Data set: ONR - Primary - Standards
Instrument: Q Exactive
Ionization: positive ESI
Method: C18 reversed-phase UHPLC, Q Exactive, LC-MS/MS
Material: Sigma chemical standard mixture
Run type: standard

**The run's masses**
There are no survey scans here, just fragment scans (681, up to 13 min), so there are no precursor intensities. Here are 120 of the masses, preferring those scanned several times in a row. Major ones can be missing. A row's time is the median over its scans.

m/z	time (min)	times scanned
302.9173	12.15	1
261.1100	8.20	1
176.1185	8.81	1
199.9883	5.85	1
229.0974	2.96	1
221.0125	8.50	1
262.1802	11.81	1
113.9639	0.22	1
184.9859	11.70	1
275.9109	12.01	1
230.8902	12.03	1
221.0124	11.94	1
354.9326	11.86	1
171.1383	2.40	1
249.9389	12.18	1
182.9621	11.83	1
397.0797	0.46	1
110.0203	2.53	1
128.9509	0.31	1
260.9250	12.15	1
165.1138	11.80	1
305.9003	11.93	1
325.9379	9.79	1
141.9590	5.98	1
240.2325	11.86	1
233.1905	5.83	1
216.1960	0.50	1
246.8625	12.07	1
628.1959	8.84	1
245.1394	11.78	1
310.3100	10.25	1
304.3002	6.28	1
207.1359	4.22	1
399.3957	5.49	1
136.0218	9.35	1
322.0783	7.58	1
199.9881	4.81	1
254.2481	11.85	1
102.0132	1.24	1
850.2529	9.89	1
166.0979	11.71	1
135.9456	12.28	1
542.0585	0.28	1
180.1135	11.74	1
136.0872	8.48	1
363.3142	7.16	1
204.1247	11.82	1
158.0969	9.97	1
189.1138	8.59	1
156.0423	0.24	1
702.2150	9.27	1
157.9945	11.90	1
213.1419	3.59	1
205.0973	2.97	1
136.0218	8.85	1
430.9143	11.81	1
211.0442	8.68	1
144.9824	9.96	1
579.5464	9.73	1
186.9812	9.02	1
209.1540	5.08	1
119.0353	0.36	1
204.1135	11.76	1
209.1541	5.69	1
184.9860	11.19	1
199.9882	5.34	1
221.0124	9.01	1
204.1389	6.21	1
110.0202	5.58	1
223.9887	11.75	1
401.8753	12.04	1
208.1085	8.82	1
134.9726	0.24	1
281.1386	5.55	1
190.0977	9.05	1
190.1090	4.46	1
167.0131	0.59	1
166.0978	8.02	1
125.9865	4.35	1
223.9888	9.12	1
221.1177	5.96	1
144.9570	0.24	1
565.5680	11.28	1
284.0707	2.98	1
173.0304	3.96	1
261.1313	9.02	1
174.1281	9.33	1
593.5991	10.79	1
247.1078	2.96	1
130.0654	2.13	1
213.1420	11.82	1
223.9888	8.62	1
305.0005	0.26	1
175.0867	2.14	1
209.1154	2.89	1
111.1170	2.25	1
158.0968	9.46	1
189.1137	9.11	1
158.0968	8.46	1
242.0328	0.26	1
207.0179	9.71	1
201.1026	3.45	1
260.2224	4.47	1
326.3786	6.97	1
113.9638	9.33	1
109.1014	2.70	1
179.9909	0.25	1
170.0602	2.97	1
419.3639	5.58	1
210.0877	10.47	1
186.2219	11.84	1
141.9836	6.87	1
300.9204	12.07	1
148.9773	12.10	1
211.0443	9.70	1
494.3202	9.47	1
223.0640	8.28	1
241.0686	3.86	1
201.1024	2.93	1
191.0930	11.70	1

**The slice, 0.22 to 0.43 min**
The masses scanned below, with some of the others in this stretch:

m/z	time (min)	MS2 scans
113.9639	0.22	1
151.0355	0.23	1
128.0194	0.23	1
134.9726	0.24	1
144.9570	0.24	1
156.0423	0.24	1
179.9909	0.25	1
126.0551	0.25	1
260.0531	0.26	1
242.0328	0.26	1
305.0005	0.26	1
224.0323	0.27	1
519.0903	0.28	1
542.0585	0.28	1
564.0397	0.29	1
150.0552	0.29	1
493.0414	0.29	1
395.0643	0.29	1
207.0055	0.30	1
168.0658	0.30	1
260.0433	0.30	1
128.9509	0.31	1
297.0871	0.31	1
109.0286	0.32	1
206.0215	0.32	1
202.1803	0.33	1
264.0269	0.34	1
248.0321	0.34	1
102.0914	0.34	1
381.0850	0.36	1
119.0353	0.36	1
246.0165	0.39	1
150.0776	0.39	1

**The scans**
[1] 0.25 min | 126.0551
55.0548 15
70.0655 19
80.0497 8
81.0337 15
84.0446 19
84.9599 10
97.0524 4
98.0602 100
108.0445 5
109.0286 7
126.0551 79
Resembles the [M+H]+ spectrum of 4-Hydroxy-6-methyl-2-pyrone (Cc1cc(O)cc(=O)o1, m/z 127.0390); the precursor differs by +HN -O. So [M+H]+ of C6H7NO2. The formula is firmer than the structure.
Peak assignments: 70.0655: C4H8N+ | 80.0497: C5H6N+ | 81.0337: C5H5O+ | 84.0446: C4H6NO+ | 98.0602: C5H8NO+ | 108.0445: C6H6NO+ | 109.0286: C6H5O2+ | 126.0551: precursor

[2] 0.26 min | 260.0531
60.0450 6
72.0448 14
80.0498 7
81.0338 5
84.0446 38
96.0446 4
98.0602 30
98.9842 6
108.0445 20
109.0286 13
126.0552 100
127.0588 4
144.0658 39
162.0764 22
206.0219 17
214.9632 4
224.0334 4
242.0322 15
Glucosamine 6-phosphate, C6H14NO8P, [M+H]+, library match (level 2). SMILES OP(=O)(O)OCC1OC(O)C(N)C(O)C1O.
Peak assignments: 60.0450: C2H6NO+ | 72.0448: C3H6NO+ | 80.0498: C5H6N+ | 81.0338: C5H5O+ | 84.0446: C4H6NO+ | 96.0446: C5H6NO+ | 98.0602: C5H8NO+ | 98.9842: H4O4P+ | 108.0445: C6H6NO+ | 109.0286: C6H5O2+ | 126.0552: C6H8NO2+ | 162.0764: C6H12NO4+ from *CC1OC(O)C(N)C(O)C1O | 206.0219: C6H9NO5P+

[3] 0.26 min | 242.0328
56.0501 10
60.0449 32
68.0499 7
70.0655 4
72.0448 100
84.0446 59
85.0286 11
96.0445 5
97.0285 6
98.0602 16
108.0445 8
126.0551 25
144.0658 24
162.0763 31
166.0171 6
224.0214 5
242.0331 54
Composition C6H12NO7S+; not identified further.
Peak assignments: 56.0501: C3H6N+ | 60.0449: C2H6NO+ | 68.0499: C4H6N+ | 70.0655: C4H8N+ | 72.0448: C3H6NO+ | 84.0446: C4H6NO+ | 85.0286: C4H5O2+ | 96.0445: C5H6NO+ | 97.0285: C5H5O2+ | 98.0602: C5H8NO+ | 108.0445: C6H6NO+ | 126.0551: C6H8NO2+ | 144.0658: C6H10NO3+ | 162.0763: C6H12NO4+ | 166.0171: C4H8NO4S+ | 242.0331: precursor

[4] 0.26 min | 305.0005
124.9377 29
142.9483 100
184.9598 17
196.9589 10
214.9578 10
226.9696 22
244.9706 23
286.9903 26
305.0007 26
Reads as inorganic or metal-containing ion.

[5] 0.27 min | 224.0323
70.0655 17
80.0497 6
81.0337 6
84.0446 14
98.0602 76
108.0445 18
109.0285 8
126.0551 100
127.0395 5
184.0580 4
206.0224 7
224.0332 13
Comes out with scan 2, and together they fit one molecule, C6H14NO8P, as [M+H]+ there and [M+H-2H2O]+ here. The ion is then C6H11NO6P+.
Peak assignments: 70.0655: C4H8N+ | 80.0497: C5H6N+ | 81.0337: C5H5O+ | 84.0446: C4H6NO+ | 98.0602: C5H8NO+ | 108.0445: C6H6NO+ | 109.0285: C6H5O2+ | 126.0551: C6H8NO2+ | 127.0395: C6H7O3+ | 206.0224: C6H9NO5P+ | 224.0332: precursor

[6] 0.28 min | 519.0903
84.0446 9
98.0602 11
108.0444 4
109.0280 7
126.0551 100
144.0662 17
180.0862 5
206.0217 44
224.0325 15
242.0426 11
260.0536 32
Formula candidates: C23H23N2O8S2+ 0.08.

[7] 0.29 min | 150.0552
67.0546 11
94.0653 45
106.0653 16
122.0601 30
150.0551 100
Composition C8H8NO2+; not identified further.
Peak assignments: 67.0546: C5H7+ | 94.0653: C6H8N+ | 106.0653: C7H8N+ | 122.0601: C7H8NO+ | 150.0551: precursor

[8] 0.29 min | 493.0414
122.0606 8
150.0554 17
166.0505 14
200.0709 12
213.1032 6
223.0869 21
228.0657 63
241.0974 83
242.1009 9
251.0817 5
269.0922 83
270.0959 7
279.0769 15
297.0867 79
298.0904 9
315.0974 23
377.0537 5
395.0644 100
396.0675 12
Likely formula C16H18N2O12P2 ([M+H]+, ion C16H19N2O12P2+).
Peak assignments: 122.0606: C7H8NO+ | 150.0554: C8H8NO2+ | 166.0505: C8H8NO3+ | 200.0709: C12H10NO2+ | 223.0869: C14H11N2O+ | 228.0657: C13H10NO3+ | 241.0974: C14H13N2O2+ | 251.0817: C15H11N2O2+ | 269.0922: C15H13N2O3+ | 395.0644: C16H16N2O8P+

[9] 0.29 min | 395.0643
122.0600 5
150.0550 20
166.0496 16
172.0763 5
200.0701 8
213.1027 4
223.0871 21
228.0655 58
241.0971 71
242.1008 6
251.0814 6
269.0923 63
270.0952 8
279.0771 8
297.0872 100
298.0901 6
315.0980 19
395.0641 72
Precursor loses HPO3 to 315.0980, H3PO4 to 297.0872.

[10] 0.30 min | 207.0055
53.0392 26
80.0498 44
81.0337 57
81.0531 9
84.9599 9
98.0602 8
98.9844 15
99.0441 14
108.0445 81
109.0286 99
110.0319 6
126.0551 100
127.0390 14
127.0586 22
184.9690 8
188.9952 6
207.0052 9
Composition C6H8O6P+; not identified further. This ion alone may not settle the call.

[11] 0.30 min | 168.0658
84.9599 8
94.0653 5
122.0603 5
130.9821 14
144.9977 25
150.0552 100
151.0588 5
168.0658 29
Likely formula C8H9NO3 ([M+H]+, ion C8H10NO3+).
Peak assignments: 94.0653: C6H8N+ | 122.0603: C7H8NO+ | 150.0552: C8H8NO2+ | 168.0658: precursor

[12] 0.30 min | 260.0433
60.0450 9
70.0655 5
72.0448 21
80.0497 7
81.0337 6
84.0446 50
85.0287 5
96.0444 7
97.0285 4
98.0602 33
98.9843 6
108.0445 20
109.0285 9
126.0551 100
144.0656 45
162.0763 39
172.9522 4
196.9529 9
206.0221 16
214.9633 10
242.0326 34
Likely formula C6H13NO8S ([M+H]+, ion C6H14NO8S+).
Peak assignments: 60.0450: C2H6NO+ | 70.0655: C4H8N+ | 72.0448: C3H6NO+ | 80.0497: C5H6N+ | 81.0337: C5H5O+ | 84.0446: C4H6NO+ | 85.0287: C4H5O2+ | 96.0444: C5H6NO+ | 97.0285: C5H5O2+ | 98.0602: C5H8NO+ | 108.0445: C6H6NO+ | 109.0285: C6H5O2+ | 126.0551: C6H8NO2+ | 162.0763: C6H12NO4+ | 242.0326: C6H12NO7S+

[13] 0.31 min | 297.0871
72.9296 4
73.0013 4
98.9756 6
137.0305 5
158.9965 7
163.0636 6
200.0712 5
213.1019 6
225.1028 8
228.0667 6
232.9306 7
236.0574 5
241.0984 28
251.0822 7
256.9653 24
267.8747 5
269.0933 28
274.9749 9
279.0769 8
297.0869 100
Composition C16H13N2O4+; not identified further.
Peak assignments: 163.0636: C9H9NO2+• | 200.0712: C12H10NO2+ | 213.1019: C13H13N2O+ | 225.1028: C14H13N2O+ | 228.0667: C13H10NO3+ | 236.0574: C14H8N2O2+• | 241.0984: C14H13N2O2+ | 251.0822: C15H11N2O2+ | 269.0933: C15H13N2O3+ | 279.0769: C16H11N2O3+ | 297.0869: precursor

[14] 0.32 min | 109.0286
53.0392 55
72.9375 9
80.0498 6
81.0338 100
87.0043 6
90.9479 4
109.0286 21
Appears at about the same time as scan 1, and together they fit one molecule, C6H7NO2, as [M+H]+ there and [M+H-NH3]+ here. The ion is then C6H5O2+.
Ranked candidates: 27% 1,4-benzoquinone, O=C1C=CC(=O)C=C1 as [M+H]+ | 10% 5-Hydroxymethyl-2-furancarboxaldehyde, O=Cc1ccc(CO)o1 as [M+H-H2O]+ | 6% 1,2-Benzoquinone, O=C1C=CC=CC1=O as [M+H]+ | 57% none of these
Peak assignments: 53.0392: C4H5+ | 81.0338: C5H5O+ | 109.0286: precursor

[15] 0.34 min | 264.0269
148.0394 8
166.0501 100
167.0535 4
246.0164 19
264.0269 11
Likely formula C8H10NO7P ([M+H]+, ion C8H11NO7P+).
Ranked candidates for C8H10NO7P [M+H]+: 10% Cc1ncc(COP(=O)(O)O)c(C(=O)O)c1O | 6% O=Cc1c(CO)cnc(COP(=O)(O)O)c1O (in silico) | 5% O=Cc1c(COP(=O)(O)O)cnc(CO)c1O | 79% none of these
Peak assignments: 166.0501: C8H8NO3+ | 246.0164: C8H9NO6P+ | 264.0269: precursor

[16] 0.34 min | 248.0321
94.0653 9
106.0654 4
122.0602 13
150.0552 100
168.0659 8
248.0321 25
[M+H]+ of Pyridoxal 5'-phosphate (C8H10NO6P); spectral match. Cc1ncc(COP(=O)(O)O)c(C=O)c1O.
Peak assignments: 94.0653: C6H8N+ | 106.0654: C7H8N+ | 122.0602: C7H8NO+ | 150.0552: C8H8NO2+ from *Cc1cnc(C)c(O)c1C=O | 168.0659: C8H10NO3+ from *OCc1cnc(C)c(O)c1C=O | 248.0321: precursor

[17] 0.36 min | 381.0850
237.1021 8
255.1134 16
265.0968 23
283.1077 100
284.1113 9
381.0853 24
Formula candidates: C17H18ClN2O6+ 0.09. Precursor loses H3PO4 to 283.1077.

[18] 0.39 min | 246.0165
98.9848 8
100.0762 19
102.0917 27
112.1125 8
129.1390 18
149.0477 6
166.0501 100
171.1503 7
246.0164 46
Composition C8H9NO6P+; not identified further. This ion alone may not settle the call.
Peak assignments: 98.9848: H4O4P+ | 166.0501: C8H8NO3+ | 246.0164: precursor

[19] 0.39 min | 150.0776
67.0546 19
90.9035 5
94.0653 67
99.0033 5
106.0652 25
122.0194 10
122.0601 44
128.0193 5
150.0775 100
Likely formula C6H7N5 ([M+H]+, ion C6H8N5+).

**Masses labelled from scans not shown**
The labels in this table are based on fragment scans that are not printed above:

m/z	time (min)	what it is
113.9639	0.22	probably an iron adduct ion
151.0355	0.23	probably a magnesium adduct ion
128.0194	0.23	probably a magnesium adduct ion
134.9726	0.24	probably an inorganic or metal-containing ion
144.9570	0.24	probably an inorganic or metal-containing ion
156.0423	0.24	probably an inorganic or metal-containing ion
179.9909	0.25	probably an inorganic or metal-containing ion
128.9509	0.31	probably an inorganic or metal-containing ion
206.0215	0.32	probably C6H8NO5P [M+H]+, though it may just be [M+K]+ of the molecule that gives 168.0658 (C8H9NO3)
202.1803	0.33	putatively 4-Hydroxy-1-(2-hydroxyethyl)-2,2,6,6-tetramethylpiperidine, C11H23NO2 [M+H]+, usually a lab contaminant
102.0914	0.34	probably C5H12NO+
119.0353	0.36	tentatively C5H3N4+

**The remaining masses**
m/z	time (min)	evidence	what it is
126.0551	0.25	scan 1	probably C6H7NO2 [M+H]+
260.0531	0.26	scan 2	putatively Glucosamine 6-phosphate, C6H14NO8P [M+H]+
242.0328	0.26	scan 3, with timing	probably [M+H-H2O]+ of the molecule that gives 260.0433 (C6H13NO8S)
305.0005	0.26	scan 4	probably an inorganic or metal-containing ion
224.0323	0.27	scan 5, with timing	probably [M+H-2H2O]+ of the molecule that gives 260.0531 (putatively Glucosamine 6-phosphate)
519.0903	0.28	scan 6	not assigned
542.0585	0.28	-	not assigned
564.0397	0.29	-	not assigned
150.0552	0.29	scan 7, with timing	probably [M+H-H2O]+ of the molecule that gives 168.0658 (C8H9NO3)
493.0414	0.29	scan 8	probably C16H18N2O12P2 [M+H]+
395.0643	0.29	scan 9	not assigned
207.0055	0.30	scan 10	probably C6H8O6P+
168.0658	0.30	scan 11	probably C8H9NO3 [M+H]+
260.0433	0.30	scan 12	probably C6H13NO8S [M+H]+
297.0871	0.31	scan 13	C16H13N2O4+
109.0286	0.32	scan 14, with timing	probably [M+H-NH3]+ of the molecule that gives 126.0551 (C6H7NO2)
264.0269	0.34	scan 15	probably C8H10NO7P [M+H]+
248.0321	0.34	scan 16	putatively Pyridoxal 5'-phosphate, C8H10NO6P [M+H]+
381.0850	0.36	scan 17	not assigned
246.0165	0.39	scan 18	probably C8H9NO6P+
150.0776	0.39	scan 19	probably C6H7N5 [M+H]+

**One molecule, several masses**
- At 0.25 min, 2 masses probably come from one molecule, C6H7NO2: 126.0551 [M+H]+ and 109.0286 [M+H-NH3]+.
- At 0.26 min, 2 masses probably come from one molecule, putatively Glucosamine 6-phosphate (C6H14NO8P): 260.0531 [M+H]+ and 224.0323 [M+H-2H2O]+.
- At 0.30 min, 2 masses probably come from one molecule, C8H9NO3: 168.0658 [M+H]+ and 150.0552 [M+H-H2O]+.
- At 0.30 min, 2 masses probably come from one molecule, C6H13NO8S: 260.0433 [M+H]+ and 242.0328 [M+H-H2O]+.